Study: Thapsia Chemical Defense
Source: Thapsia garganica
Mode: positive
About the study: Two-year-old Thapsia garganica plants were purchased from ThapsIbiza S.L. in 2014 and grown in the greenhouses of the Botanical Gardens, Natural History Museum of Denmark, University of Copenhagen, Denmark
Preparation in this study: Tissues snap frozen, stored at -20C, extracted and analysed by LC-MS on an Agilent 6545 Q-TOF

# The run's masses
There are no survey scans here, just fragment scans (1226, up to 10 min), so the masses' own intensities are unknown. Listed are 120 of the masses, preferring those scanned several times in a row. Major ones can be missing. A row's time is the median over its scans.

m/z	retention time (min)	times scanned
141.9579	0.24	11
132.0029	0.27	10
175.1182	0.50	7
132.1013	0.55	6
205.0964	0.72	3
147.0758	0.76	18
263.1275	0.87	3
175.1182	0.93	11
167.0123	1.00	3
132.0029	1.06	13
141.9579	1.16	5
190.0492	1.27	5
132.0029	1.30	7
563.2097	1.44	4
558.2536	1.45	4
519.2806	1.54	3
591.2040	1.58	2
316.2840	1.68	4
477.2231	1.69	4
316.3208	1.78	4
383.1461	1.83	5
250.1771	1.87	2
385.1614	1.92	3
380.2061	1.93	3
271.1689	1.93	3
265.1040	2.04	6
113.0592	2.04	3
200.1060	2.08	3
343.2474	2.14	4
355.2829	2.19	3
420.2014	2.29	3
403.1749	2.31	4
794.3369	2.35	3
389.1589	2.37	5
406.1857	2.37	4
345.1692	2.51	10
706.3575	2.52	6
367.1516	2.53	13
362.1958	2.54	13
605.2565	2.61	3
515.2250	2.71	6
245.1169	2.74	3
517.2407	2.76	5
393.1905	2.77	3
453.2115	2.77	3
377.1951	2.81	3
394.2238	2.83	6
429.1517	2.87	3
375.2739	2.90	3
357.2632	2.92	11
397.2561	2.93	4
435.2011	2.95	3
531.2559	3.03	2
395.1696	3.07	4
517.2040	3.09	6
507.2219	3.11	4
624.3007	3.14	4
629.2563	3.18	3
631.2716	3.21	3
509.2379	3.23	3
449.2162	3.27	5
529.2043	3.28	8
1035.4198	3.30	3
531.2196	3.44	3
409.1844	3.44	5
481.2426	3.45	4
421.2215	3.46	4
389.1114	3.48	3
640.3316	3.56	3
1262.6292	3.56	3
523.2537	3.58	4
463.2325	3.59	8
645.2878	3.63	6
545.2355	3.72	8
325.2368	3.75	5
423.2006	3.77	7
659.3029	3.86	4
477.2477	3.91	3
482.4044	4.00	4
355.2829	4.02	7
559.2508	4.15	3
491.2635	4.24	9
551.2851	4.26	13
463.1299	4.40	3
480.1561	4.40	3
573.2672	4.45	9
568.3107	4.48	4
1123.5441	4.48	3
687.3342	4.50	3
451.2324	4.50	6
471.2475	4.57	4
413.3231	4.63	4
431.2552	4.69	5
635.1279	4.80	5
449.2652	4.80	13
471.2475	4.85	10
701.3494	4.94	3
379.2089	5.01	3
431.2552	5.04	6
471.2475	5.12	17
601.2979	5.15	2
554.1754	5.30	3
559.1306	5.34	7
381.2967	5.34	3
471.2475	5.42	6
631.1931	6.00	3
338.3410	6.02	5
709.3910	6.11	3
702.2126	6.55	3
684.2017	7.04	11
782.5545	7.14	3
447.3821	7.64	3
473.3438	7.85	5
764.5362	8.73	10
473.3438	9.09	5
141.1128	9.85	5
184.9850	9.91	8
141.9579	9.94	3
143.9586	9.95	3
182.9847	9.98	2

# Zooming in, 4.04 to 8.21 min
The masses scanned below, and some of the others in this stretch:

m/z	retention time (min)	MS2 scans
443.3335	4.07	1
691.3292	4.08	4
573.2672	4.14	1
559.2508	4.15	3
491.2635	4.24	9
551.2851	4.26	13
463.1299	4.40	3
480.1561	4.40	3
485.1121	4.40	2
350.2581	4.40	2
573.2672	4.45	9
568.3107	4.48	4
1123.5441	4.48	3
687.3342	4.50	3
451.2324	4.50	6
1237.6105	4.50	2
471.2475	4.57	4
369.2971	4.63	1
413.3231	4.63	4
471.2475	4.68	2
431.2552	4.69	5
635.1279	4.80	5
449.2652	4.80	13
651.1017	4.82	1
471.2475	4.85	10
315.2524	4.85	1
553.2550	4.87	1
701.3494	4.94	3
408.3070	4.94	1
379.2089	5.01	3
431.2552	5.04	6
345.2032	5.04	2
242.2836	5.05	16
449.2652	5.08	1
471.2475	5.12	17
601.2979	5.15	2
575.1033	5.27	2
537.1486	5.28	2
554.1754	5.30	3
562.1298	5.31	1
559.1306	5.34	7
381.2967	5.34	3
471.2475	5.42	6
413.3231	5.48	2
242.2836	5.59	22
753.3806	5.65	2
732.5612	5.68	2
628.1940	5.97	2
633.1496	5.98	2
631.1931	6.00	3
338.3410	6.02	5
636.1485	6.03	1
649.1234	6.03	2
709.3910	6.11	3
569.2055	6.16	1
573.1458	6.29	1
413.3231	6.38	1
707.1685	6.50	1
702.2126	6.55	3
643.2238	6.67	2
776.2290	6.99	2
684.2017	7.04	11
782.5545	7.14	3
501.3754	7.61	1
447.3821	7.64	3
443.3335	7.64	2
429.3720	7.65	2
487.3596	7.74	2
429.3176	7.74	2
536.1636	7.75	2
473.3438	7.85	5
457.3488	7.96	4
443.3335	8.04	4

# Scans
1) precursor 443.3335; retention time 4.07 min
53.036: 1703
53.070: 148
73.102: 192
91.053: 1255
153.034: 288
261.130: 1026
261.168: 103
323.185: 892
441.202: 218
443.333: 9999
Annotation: Tentatively 2-[2-[2-[2-(2-tridecoxyethoxy)ethoxy]ethoxy]ethoxy]ethanol, CCCCCCCCCCCCCOCCOCCOCCOCCOCCO or a related isomer (C23H48O6, [M+Na]+). Likely class: Organooxygen compounds. This ion alone may not settle the call.

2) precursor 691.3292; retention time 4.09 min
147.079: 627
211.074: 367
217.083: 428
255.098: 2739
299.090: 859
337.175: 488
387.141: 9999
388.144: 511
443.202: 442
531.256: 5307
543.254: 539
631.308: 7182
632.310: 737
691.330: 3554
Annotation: Mass differences fit C2H4O2 to 631.308. Assigned product ions: 543.254 C28H40NaO9+, 255.098 C14H16NaO3+, 147.079 C10H11O+. [M+Na]+ of C34H52O13; best candidate, uncertain: CC=C(C)C(=O)OC1C(C)=C2C(C1OC(=O)CCCCCCC)C(C)(OC(C)=O)CC(OC(=O)CCC)C(O)(C(C)(O)C(=O)O)C2O.
Candidates for C34H52O13 [M+Na]+, with the chance of each:
- CC=C(C)C(=O)OC1C(C)=C2C(C1OC(=O)CCCCCCC)C(C)(OC(C)=O)CC(OC(=O)CCC)C(O)(C(C)(O)C(=O)O)C2O 0.64
- not listed 0.36

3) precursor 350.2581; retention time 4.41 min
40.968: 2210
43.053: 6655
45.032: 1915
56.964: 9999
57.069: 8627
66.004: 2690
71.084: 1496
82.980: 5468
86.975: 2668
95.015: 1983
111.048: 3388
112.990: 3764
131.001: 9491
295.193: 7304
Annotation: Small ions: 57.069 C4H9+, 45.032 C2H5O+, 43.053 C3H7+. No formula scored well. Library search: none.

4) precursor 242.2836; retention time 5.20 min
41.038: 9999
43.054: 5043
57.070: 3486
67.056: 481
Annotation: Peaks explained: 57.070 C4H9+, 43.054 C3H7+, 41.038 C3H5+. Composition C16H36N+; not identified further. Likely class: Organonitrogen compounds.

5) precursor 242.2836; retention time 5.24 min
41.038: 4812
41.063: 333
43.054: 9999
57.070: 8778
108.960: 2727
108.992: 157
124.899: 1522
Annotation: Assigned ions: 57.070 C4H9+, 43.054 C3H7+. Composition C16H36N+; not identified further. Likely class: Organonitrogen compounds.

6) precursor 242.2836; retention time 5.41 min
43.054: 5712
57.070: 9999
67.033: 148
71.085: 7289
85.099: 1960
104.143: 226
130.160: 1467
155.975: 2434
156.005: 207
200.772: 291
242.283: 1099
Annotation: Composition C16H36N+; not identified further. Likely class: Organonitrogen compounds.

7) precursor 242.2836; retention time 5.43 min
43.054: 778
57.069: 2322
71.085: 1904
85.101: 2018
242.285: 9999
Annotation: Composition C16H36N+; not identified further. Likely class: Organonitrogen compounds.

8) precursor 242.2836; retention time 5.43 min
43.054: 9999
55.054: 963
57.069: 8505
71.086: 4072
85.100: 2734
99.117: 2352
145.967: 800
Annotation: Composition C16H36N+; not identified further. Likely class: Organonitrogen compounds.

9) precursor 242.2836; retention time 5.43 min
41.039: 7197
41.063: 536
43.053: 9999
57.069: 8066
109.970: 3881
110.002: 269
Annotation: Composition C16H36N+; not identified further. Likely class: Organonitrogen compounds.

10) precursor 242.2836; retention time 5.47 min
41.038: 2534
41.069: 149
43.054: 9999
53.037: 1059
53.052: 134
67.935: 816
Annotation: Fragments: 43.054 C3H7+, 41.038 C3H5+. Composition C16H36N+; not identified further. Likely class: Organonitrogen compounds.

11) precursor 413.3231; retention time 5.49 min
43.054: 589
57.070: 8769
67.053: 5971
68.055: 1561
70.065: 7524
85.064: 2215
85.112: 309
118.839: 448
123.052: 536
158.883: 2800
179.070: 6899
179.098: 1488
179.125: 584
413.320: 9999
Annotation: Small ions: 70.065 C4H8N+, 57.070 C4H9+, 43.054 C3H7+. Often a marker: 70.065 (proline immonium); isomers are possible. No formula scored well. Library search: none.

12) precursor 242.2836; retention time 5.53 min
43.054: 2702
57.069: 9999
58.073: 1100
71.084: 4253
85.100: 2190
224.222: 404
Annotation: Composition C16H36N+; not identified further. Likely class: Organonitrogen compounds.

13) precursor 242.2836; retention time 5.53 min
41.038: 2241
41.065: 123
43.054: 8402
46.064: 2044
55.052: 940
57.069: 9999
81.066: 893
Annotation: Fragment formulas: 57.069 C4H9+, 43.054 C3H7+. Composition C16H36N+; not identified further. Likely class: Organonitrogen compounds.

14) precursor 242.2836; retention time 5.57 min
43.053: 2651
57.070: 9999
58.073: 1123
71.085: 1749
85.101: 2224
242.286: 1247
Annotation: Composition C16H36N+; not identified further. Likely class: Organonitrogen compounds.

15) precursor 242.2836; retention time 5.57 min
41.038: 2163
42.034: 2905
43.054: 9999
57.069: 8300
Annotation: Assigned ions: 57.069 C4H9+, 43.054 C3H7+, 41.038 C3H5+. Composition C16H36N+; not identified further. Likely class: Organonitrogen compounds.

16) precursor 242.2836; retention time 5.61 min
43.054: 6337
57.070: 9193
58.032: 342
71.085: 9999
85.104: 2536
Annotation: Composition C16H36N+; not identified further. Likely class: Organonitrogen compounds.

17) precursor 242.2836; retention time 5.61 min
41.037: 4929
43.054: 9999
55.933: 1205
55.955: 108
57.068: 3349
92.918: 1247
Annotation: Composition C16H36N+; not identified further. Likely class: Organonitrogen compounds.

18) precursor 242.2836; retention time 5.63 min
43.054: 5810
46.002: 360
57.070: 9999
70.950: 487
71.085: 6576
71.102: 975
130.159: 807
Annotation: Composition C16H36N+; not identified further. Likely class: Organonitrogen compounds.

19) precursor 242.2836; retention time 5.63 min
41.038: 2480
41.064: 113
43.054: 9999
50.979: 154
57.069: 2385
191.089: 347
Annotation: Composition C16H36N+; not identified further. Likely class: Organonitrogen compounds.

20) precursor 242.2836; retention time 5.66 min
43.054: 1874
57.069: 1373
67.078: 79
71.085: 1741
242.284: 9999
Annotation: Composition C16H36N+; not identified further. Likely class: Organonitrogen compounds.

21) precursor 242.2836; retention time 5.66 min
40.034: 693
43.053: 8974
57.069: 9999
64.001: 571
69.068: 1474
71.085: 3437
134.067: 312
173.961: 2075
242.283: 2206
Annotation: Composition C16H36N+; not identified further. Likely class: Organonitrogen compounds.

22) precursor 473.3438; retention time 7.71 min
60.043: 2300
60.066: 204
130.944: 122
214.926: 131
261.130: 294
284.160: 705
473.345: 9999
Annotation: Tentative composition C24H50NaO7+. A better scan would help confirm this.

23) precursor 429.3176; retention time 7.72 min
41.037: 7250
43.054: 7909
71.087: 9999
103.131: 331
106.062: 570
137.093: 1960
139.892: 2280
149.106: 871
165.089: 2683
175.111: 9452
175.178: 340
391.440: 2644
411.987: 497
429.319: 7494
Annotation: Tentative composition C22H46NaO6+. A better scan would help confirm this.

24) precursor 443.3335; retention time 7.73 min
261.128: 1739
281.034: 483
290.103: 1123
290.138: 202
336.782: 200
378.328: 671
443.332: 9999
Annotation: Tentative composition C23H48NaO6+. A better scan would help confirm this.

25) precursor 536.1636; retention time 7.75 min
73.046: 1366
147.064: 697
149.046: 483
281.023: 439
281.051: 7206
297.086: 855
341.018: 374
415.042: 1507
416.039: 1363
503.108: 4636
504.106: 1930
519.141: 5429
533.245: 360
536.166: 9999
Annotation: Reads as siloxane background ion.

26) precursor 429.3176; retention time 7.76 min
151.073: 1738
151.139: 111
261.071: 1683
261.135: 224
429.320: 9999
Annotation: Tentative composition C22H46NaO6+. A better scan would help confirm this.

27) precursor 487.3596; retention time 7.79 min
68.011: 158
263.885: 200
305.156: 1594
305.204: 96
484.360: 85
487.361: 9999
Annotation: Tentatively CCCCCCCCCCCCCOCCOCCOCCOCCOCCOCCO or a related isomer (C25H52O7, [M+Na]+). Likely class: Organooxygen compounds.

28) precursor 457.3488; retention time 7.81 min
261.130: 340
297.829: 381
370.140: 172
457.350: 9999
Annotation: Tentative composition C24H50NaO6+. A better scan would help confirm this.

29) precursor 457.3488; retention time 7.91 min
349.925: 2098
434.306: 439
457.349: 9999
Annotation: Tentative composition C24H50NaO6+. A better scan would help confirm this.

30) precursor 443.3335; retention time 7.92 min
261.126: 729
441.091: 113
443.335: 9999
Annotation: Tentative composition C23H48NaO6+. A better scan would help confirm this.

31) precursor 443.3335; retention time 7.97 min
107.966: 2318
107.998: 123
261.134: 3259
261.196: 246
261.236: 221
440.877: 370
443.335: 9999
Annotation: Tentative composition C23H48NaO6+. A better scan would help confirm this.

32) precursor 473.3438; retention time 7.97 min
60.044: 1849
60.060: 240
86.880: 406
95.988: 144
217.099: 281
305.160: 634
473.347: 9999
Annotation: Tentative composition C24H50NaO7+. A better scan would help confirm this.

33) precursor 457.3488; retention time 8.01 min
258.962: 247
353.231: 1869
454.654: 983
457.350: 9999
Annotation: Tentative composition C24H50NaO6+. A better scan would help confirm this.

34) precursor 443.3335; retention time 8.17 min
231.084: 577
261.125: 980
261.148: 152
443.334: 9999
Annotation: Tentative composition C23H48NaO6+. A better scan would help confirm this.

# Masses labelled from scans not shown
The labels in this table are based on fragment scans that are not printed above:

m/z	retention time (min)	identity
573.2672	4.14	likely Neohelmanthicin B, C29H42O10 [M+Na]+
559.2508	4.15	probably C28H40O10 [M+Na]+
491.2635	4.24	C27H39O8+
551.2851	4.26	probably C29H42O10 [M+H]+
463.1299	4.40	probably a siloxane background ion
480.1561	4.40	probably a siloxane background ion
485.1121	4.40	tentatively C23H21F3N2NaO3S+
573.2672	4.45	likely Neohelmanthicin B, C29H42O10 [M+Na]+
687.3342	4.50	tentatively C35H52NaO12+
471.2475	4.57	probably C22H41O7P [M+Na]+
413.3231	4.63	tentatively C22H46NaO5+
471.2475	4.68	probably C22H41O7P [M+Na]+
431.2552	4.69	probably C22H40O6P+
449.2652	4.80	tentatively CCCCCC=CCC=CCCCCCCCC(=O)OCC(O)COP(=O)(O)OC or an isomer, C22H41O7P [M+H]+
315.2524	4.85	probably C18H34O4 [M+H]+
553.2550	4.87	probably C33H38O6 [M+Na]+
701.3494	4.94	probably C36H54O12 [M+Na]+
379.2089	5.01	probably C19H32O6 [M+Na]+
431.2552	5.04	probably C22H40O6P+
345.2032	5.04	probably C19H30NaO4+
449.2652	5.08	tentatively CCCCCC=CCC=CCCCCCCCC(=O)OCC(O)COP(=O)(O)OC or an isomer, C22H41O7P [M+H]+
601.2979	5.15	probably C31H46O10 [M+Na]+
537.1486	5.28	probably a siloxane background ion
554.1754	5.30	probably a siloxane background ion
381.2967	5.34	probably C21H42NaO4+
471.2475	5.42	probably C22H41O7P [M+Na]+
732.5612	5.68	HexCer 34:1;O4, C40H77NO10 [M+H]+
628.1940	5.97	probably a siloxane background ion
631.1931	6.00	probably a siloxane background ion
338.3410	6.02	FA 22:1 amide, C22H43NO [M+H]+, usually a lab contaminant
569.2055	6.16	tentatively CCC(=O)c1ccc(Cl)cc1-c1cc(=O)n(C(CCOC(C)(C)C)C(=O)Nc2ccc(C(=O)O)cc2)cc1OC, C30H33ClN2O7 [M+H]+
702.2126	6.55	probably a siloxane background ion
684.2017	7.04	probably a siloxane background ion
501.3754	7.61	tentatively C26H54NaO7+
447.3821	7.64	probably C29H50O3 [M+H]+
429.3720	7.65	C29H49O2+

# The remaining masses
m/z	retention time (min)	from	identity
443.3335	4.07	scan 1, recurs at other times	tentatively 2-[2-[2-[2-(2-tridecoxyethoxy)ethoxy]ethoxy]ethoxy]ethanol or an isomer, C23H48O6 [M+Na]+, usually a lab contaminant (perhaps background, or a peak's tail)
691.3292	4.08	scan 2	tentatively CC=C(C)C(=O)OC1C(C)=C2C(C1OC(=O)CCCCCCC)C(C)(OC(C)=O)CC(OC(=O)CCC)C(O)(C(C)(O)C(=O)O)C2O, C34H52O13 [M+Na]+
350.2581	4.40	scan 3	unknown
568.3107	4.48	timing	probably [M+NH4]+ of the molecule that gives 573.2672 (likely Neohelmanthicin B)
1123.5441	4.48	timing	probably [2M+Na]+ of the molecule that gives 573.2672 (likely Neohelmanthicin B)
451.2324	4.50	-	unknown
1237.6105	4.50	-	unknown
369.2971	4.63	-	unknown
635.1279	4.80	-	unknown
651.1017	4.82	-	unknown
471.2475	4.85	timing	probably [M+Na]+ of the molecule that gives 449.2652 (tentatively CCCCCC=CCC=CCCCCCCCC(=O)OCC(O)COP(=O)(O)OC or an isomer)
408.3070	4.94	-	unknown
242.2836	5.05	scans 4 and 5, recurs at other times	C16H36N+ (perhaps background, or a peak's tail)
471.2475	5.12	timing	probably [M+Na]+ of the molecule that gives 449.2652 (tentatively CCCCCC=CCC=CCCCCCCCC(=O)OCC(O)COP(=O)(O)OC or an isomer)
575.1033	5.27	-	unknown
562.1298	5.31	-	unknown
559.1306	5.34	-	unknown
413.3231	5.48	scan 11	unknown
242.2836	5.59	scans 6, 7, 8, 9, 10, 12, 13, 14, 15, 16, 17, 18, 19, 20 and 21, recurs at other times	C16H36N+ (perhaps background, or a peak's tail)
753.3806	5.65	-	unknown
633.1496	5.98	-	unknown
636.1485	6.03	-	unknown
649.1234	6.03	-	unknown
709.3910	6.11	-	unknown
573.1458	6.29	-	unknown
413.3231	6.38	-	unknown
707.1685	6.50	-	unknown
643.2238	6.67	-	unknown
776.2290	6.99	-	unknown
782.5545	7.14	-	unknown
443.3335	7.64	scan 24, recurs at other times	tentatively C23H48NaO6+ (perhaps background, or a peak's tail)
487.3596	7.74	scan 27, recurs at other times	tentatively CCCCCCCCCCCCCOCCOCCOCCOCCOCCOCCO or an isomer, C25H52O7 [M+Na]+, usually a lab contaminant (perhaps background, or a peak's tail)
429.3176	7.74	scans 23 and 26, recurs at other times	tentatively C22H46NaO6+ (perhaps background, or a peak's tail)
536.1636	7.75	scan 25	probably a siloxane background ion
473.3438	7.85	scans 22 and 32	tentatively C24H50NaO7+
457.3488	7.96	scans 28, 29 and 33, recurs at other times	tentatively C24H50NaO6+ (perhaps background, or a peak's tail)
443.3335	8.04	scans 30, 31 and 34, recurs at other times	tentatively C23H48NaO6+ (perhaps background, or a peak's tail)

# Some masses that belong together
- At 4.45 min, 3 masses probably come from one molecule, likely Neohelmanthicin B (C29H42O10): 573.2672 [M+Na]+, 568.3107 [M+NH4]+ and 1123.5441 [2M+Na]+.
- At 4.80 min, 2 masses probably come from one molecule, tentatively CCCCCC=CCC=CCCCCCCCC(=O)OCC(O)COP(=O)(O)OC or an isomer (C22H41O7P): 449.2652 [M+H]+ and 471.2475 [M+Na]+.
- At 5.08 min, 2 masses probably come from one molecule, tentatively CCCCCC=CCC=CCCCCCCCC(=O)OCC(O)COP(=O)(O)OC or an isomer (C22H41O7P): 449.2652 [M+H]+ and 471.2475 [M+Na]+.